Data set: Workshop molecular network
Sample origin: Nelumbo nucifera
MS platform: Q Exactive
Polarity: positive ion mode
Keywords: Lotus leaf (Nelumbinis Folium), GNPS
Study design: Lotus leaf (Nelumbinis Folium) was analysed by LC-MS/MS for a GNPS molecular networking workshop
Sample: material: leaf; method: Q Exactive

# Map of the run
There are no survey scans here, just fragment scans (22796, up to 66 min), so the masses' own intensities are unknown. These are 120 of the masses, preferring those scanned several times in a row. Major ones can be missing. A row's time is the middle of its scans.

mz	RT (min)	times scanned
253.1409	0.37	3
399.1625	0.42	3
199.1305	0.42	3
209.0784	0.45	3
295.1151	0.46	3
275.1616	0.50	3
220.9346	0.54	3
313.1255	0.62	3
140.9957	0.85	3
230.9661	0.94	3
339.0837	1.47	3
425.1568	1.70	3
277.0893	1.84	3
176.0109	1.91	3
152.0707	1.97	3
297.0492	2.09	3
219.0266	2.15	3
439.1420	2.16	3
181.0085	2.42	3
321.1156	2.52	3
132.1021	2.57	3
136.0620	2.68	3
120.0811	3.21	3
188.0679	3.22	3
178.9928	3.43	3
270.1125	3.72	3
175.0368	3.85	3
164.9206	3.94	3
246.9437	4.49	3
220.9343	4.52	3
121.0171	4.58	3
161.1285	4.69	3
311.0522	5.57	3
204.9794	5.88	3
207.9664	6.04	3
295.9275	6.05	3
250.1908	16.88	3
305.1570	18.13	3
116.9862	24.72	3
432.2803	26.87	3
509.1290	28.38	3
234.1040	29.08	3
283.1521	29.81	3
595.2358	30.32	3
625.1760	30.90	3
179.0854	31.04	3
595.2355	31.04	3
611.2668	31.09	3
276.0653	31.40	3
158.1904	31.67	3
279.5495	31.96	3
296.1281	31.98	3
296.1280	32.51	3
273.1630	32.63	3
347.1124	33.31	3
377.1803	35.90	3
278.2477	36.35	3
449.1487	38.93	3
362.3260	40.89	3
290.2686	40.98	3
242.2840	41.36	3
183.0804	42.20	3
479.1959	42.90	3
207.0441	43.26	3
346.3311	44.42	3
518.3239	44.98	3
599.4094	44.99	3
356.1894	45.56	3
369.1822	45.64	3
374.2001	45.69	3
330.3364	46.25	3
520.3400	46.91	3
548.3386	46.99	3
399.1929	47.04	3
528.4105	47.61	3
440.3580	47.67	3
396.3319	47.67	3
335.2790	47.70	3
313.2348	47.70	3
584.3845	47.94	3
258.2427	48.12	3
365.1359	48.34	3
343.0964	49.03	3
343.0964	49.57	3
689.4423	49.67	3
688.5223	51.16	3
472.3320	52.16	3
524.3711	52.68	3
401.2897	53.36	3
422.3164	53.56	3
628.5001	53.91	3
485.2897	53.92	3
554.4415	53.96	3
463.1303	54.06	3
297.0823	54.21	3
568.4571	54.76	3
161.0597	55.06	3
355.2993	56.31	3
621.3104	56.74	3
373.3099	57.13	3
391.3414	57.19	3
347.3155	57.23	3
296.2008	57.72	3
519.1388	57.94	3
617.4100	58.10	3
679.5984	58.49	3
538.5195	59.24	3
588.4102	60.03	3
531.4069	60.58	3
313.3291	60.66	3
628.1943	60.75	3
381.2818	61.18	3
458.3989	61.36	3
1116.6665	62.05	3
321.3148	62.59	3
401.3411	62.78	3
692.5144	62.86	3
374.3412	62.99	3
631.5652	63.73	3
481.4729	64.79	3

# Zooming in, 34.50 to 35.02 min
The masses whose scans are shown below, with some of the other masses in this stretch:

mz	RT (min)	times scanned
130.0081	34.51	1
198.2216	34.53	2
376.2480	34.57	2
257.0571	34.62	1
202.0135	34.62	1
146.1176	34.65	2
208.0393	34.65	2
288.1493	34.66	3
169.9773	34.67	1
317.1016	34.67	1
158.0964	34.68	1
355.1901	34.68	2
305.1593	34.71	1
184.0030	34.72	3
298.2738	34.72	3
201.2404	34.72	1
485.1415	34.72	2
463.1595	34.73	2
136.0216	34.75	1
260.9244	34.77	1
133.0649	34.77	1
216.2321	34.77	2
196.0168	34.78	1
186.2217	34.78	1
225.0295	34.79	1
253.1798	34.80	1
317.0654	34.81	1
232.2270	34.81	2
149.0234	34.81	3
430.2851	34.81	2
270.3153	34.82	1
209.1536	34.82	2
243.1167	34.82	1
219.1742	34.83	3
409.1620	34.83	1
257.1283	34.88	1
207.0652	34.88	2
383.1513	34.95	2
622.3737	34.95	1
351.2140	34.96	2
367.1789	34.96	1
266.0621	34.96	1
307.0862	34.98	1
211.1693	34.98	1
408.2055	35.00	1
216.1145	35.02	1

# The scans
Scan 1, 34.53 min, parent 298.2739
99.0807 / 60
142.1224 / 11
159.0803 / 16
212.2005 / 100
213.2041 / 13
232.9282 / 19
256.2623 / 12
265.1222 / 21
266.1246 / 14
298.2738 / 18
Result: Ion formula C18H36NO2+; adduct and structure open. Estimated probability 0.99.
Peak formulas, by exact mass: 99.0807 C6H11O+ | 142.1224 C8H16NO+ | 212.2005 C13H26NO+ | 298.2738 C18H36NO2+ (precursor)

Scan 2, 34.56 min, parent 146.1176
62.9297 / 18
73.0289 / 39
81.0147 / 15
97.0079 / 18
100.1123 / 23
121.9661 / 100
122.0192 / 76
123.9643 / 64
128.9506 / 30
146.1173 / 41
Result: Best ion formula, uncertain: C7H16NO2+. Much of the strong signal is not assigned to this ion.

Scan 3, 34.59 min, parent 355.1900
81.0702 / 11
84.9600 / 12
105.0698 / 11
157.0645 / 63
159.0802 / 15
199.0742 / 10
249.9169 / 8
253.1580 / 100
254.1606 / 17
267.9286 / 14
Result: C22H27O4+; most likely C22H26O4 as [M+H]+. No structure assigned. Estimated probability 0.95.
Structure candidates for C22H26O4 [M+H]+, most likely first: CC(=O)Oc1ccc2c(c1)CCC1C2=CCC2(C)C(OC(C)=O)CCC12 22% | other 78%
Peak formulas, by exact mass: 81.0702 C6H9+ | 105.0698 C8H9+ | 157.0645 C11H9O+ | 159.0802 C11H11O+ | 253.1580 C18H21O+

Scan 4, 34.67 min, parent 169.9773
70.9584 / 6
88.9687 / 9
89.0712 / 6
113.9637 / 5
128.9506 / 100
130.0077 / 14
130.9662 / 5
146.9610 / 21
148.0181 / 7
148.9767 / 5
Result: Reads as inorganic or metal-containing ion. Estimated probability 0.80.

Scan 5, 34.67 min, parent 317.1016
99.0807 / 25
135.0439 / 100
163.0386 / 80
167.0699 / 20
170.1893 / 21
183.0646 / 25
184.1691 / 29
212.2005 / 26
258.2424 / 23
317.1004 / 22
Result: C17H17O6+; most likely C17H16O6 as [M+H]+. No structure assigned. Estimated probability 0.73.
Structure candidates for C17H16O6 [M+H]+, most likely first: COc1cc(O)c(C2COc3cc(O)ccc3C2=O)cc1OC 6% | violanone, COc1ccc(C2COc3cc(O)ccc3C2=O)c(OC)c1O 4% | Lespedeol C, COc1c(O)ccc(C2COc3cc(O)ccc3C2=O)c1OC 3% | other 87%
Peak formulas, by exact mass: 99.0807 C6H11O+ | 135.0439 C8H7O2+ | 163.0386 C9H7O3+ | 167.0699 C9H11O3+ | 183.0646 C9H11O4+ | 317.1004 C17H17O6+ (precursor)

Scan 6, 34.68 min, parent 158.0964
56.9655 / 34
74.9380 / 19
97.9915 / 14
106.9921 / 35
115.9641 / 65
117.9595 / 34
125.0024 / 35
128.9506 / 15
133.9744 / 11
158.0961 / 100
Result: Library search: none. No formula scored well.

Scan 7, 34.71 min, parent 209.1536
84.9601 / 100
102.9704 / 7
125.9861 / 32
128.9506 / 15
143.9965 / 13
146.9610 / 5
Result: Best ion formula, uncertain: C13H21O2+. The call may need more than this one scan. Much of the strong signal is not assigned to this ion.

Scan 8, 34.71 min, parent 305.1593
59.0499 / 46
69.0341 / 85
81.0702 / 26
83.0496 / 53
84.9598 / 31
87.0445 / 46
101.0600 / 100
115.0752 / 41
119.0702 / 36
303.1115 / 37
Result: Best ion formula, uncertain: C14H25O7+. Estimated probability 0.88.
Structure candidates for C14H24O7 [M+H]+, most likely first: CC1(C)OCC(C2OC3OC(C)(C)OC3C2OCCO)O1 4% | COCOC1C(C2COC(C)(C)O2)OC2OC(C)(C)OC21 4% | CC(C)(O)CC(=O)OC1COCC1OC(=O)CC(C)(C)O 4% | other 88%
Peak formulas, by exact mass: 59.0499 C3H7O+ | 69.0341 C4H5O+ | 81.0702 C6H9+ | 83.0496 C5H7O+ | 87.0445 C4H7O2+ | 101.0600 C5H9O2+ | 115.0752 C6H11O2+ | 119.0702 C5H11O3+

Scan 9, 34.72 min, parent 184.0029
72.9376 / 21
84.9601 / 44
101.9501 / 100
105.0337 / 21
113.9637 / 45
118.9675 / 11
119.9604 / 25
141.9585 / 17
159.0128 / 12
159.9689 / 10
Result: Reads as inorganic or metal-containing ion. Estimated probability 0.80.

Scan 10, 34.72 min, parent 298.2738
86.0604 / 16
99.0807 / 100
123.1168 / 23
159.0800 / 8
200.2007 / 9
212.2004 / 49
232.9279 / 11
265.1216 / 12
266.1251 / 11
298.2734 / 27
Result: Ion formula C18H36NO2+; adduct and structure open. Estimated probability 0.99.
Peak formulas, by exact mass: 86.0604 C4H8NO+ | 99.0807 C6H11O+ | 123.1168 C9H15+ | 200.2007 C12H26NO+ | 212.2004 C13H26NO+ | 298.2734 C18H36NO2+ (precursor)

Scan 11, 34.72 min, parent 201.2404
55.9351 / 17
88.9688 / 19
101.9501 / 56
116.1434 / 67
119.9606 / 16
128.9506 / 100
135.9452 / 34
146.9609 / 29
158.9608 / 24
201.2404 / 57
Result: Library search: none. No formula scored well.

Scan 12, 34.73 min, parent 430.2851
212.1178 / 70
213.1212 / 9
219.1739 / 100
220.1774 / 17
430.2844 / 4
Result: Best ion formula, uncertain: C28H36N3O+. Estimated probability 0.63.
Structure candidates for C28H35N3O [M+H]+, most likely first: CC(C)(C)c1cc(CNC(=Nc2ccccc2)Nc2ccccc2)cc(C(C)(C)C)c1O (in silico) 13% | other 87%
Peak formulas, by exact mass: 212.1178 C13H14N3+ | 219.1739 C15H23O+ | 430.2844 C28H36N3O+ (precursor)

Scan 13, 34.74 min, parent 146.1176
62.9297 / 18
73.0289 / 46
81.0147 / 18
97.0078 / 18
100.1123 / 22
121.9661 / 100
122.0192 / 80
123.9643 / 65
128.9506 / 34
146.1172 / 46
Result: Best ion formula, uncertain: C7H16NO2+. Much of the strong signal is not assigned to this ion.

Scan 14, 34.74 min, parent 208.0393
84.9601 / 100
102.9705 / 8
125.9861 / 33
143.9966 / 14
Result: Reads as inorganic or metal-containing ion. Estimated probability 0.80.

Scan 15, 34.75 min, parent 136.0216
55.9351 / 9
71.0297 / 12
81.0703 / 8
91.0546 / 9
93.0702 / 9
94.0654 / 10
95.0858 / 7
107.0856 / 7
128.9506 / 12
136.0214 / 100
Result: Best ion formula, uncertain: C7H6NS+. The call may need more than this one scan.

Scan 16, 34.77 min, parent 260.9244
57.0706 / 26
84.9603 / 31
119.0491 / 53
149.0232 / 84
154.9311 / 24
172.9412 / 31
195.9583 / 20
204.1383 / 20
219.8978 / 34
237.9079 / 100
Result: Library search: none. No formula scored well.

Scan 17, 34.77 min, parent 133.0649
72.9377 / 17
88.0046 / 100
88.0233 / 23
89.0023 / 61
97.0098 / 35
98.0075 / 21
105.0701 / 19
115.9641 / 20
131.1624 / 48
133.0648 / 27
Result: Best ion formula, uncertain: C9H9O+. The call may need more than this one scan. Much of the strong signal is not assigned to this ion.

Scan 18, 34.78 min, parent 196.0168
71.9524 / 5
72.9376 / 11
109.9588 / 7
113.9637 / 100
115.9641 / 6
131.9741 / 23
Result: Reads as inorganic or metal-containing ion. Estimated probability 0.80.

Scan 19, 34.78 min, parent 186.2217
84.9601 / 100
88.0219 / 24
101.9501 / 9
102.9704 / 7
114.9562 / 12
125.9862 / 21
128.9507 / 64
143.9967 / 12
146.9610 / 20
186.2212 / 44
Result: Ion formula C12H28N+; adduct and structure open. May be an in-source fragment. Much of the strong signal is not assigned to this ion.

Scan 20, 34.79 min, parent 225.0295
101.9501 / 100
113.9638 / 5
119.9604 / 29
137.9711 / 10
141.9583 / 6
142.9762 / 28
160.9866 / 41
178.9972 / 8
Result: Reads as inorganic or metal-containing ion. Estimated probability 0.80.

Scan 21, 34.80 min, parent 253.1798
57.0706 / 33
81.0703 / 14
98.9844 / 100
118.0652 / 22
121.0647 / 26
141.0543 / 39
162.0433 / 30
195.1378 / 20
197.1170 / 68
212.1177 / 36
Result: C15H25O3+; most likely C15H24O3 as [M+H]+. No structure assigned. Estimated probability 0.90.
Peak formulas, by exact mass: 57.0706 C4H9+ | 81.0703 C6H9+ | 121.0647 C8H9O+ | 141.0543 C7H9O3+ | 195.1378 C12H19O2+ | 197.1170 C11H17O3+

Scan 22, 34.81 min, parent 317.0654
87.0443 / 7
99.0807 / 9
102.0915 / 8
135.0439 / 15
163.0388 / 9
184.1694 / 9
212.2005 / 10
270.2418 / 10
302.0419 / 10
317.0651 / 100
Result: Ion formula C16H13O7+; adduct and structure open.

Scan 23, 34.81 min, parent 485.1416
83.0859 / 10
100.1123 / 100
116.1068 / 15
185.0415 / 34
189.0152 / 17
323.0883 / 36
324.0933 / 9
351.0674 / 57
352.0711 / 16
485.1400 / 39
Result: Ion formula C23H26NaO10+; adduct and structure open. This ion alone may not settle the call.

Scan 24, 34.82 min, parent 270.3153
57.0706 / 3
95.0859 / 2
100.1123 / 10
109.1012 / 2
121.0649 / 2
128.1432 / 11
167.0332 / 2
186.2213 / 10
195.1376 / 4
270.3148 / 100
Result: Ion formula C18H40N+; adduct and structure open. Estimated probability 0.98. Class: Organonitrogen compounds.
Peak formulas, by exact mass: 57.0706 C4H9+ | 100.1123 C6H14N+ | 128.1432 C8H18N+ | 186.2213 C12H28N+ | 270.3148 C18H40N+ (precursor)

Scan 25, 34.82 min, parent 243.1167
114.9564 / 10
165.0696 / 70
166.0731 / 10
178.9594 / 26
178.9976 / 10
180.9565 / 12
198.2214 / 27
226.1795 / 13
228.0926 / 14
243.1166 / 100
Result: Best ion formula, uncertain: C19H15+.

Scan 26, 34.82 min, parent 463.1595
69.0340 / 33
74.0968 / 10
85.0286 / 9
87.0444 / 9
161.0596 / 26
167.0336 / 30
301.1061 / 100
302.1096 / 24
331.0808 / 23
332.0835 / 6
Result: C23H27O10+; most likely C23H26O10 as [M+H]+. No structure assigned.

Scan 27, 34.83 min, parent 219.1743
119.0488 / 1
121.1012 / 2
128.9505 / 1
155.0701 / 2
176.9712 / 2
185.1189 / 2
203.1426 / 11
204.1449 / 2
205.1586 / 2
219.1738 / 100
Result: Ion formula C15H23O+; adduct and structure open. Estimated probability 0.99.
Peak formulas, by exact mass: 119.0488 C8H7O+ | 121.1012 C9H13+ | 203.1426 C14H19O+ | 205.1586 C14H21O+ | 219.1738 C15H23O+ (precursor)

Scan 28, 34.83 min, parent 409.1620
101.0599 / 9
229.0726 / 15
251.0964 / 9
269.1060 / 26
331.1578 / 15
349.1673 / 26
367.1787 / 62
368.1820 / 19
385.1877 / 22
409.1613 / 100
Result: Ion formula C22H26NaO6+; adduct and structure open. This ion alone may not settle the call. Much of the strong signal is not assigned to this ion.

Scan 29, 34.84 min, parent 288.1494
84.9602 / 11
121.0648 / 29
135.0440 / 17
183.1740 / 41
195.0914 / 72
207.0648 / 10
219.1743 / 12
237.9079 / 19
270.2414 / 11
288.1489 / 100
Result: C19H18N3+; most likely C19H17N3 as [M+H]+. No structure assigned.

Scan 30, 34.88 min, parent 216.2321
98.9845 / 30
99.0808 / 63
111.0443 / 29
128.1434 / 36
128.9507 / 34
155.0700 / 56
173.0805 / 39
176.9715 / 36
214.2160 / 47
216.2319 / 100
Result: C13H30NO+; most likely C13H29NO as [M+H]+. No structure assigned.

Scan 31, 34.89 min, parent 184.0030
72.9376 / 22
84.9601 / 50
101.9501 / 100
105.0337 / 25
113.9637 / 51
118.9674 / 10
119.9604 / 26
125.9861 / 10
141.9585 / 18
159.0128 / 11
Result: Reads as inorganic or metal-containing ion. Estimated probability 0.80.

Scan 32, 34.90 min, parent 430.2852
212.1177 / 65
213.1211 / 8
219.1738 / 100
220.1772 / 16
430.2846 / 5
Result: Best ion formula, uncertain: C28H36N3O+. Estimated probability 0.63.
Structure candidates for C28H35N3O [M+H]+, most likely first: CC(C)(C)c1cc(CNC(=Nc2ccccc2)Nc2ccccc2)cc(C(C)(C)C)c1O (in silico) 13% | other 87%
Peak formulas, by exact mass: 212.1177 C13H14N3+ | 219.1738 C15H23O+ | 430.2846 C28H36N3O+ (precursor)

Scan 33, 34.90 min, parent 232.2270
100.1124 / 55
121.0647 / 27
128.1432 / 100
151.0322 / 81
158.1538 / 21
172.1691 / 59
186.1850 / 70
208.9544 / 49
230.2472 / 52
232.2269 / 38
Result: Best ion formula, uncertain: C13H30NO2+. Estimated probability 0.79.
Peak formulas, by exact mass: 100.1124 C6H14N+ | 128.1432 C8H18N+ | 158.1538 C9H20NO+ | 172.1691 C10H22NO+ | 186.1850 C11H24NO+ | 232.2269 C13H30NO2+ (precursor)

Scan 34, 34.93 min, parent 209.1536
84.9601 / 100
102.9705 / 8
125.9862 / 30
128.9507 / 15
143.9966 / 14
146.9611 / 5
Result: Best ion formula, uncertain: C13H21O2+. The call may need more than this one scan. Much of the strong signal is not assigned to this ion.

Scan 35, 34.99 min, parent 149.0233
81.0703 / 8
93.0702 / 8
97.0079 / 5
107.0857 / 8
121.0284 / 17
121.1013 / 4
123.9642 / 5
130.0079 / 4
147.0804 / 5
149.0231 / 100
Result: Ion formula C8H5O3+; adduct and structure open.

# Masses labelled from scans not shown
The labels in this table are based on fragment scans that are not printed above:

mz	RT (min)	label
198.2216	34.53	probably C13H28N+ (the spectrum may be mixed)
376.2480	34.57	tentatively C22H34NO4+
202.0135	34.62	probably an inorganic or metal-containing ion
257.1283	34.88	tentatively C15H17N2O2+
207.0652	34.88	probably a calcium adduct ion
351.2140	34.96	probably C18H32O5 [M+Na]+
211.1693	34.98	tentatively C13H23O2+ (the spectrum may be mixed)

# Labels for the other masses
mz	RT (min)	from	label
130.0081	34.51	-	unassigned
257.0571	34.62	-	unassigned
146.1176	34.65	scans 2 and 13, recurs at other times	tentatively C7H16NO2+ (the spectrum may be mixed) (perhaps background, or a peak's tail)
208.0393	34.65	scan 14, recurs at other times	probably an inorganic or metal-containing ion (perhaps background, or a peak's tail)
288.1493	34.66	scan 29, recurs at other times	probably C19H17N3 [M+H]+ (perhaps background, or a peak's tail)
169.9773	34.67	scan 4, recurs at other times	probably an inorganic or metal-containing ion (perhaps background, or a peak's tail)
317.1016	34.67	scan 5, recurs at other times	probably C17H16O6 [M+H]+ (perhaps background, or a peak's tail)
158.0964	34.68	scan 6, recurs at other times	unassigned (perhaps background, or a peak's tail)
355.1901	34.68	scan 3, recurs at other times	probably C22H26O4 [M+H]+ (perhaps background, or a peak's tail)
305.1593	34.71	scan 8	tentatively C14H25O7+
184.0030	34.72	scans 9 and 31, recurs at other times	probably an inorganic or metal-containing ion (perhaps background, or a peak's tail)
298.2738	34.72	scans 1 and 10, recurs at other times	C18H36NO2+ (perhaps background, or a peak's tail)
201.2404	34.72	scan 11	unassigned
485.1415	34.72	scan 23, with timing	probably [M+Na]+ of the molecule that gives 463.1595 (C23H26O10)
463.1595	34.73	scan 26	probably C23H26O10 [M+H]+
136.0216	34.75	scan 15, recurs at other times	tentatively C7H6NS+ (perhaps background, or a peak's tail)
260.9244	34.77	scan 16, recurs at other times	unassigned (perhaps background, or a peak's tail)
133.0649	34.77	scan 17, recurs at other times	tentatively C9H9O+ (the spectrum may be mixed) (perhaps background, or a peak's tail)
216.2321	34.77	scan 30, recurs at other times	probably C13H29NO [M+H]+ (perhaps background, or a peak's tail)
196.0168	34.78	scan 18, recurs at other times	probably an inorganic or metal-containing ion (perhaps background, or a peak's tail)
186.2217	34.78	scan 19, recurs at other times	probably C12H28N+ (the spectrum may be mixed) (perhaps background, or a peak's tail)
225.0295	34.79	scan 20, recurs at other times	probably an inorganic or metal-containing ion (perhaps background, or a peak's tail)
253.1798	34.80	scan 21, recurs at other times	probably C15H24O3 [M+H]+ (perhaps background, or a peak's tail)
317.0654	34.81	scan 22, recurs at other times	probably C16H13O7+ (perhaps background, or a peak's tail)
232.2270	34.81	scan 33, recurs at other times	tentatively C13H30NO2+ (perhaps background, or a peak's tail)
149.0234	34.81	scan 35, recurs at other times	probably C8H5O3+ (perhaps background, or a peak's tail)
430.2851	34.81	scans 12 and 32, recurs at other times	tentatively C28H36N3O+ (perhaps background, or a peak's tail)
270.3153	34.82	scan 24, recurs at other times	C18H40N+ (perhaps background, or a peak's tail)
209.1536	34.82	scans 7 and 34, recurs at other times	tentatively C13H21O2+ (the spectrum may be mixed) (perhaps background, or a peak's tail)
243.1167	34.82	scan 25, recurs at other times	tentatively C19H15+ (perhaps background, or a peak's tail)
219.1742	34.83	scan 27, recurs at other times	C15H23O+ (perhaps background, or a peak's tail)
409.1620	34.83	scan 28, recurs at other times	probably C22H26NaO6+ (the spectrum may be mixed) (perhaps background, or a peak's tail)
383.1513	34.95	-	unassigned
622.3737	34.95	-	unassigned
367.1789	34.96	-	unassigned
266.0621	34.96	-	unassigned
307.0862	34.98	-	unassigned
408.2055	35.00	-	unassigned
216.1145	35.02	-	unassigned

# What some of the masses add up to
- At 34.73 min, 2 masses probably come from one molecule, C23H26O10: 463.1595 [M+H]+ and 485.1415 [M+Na]+.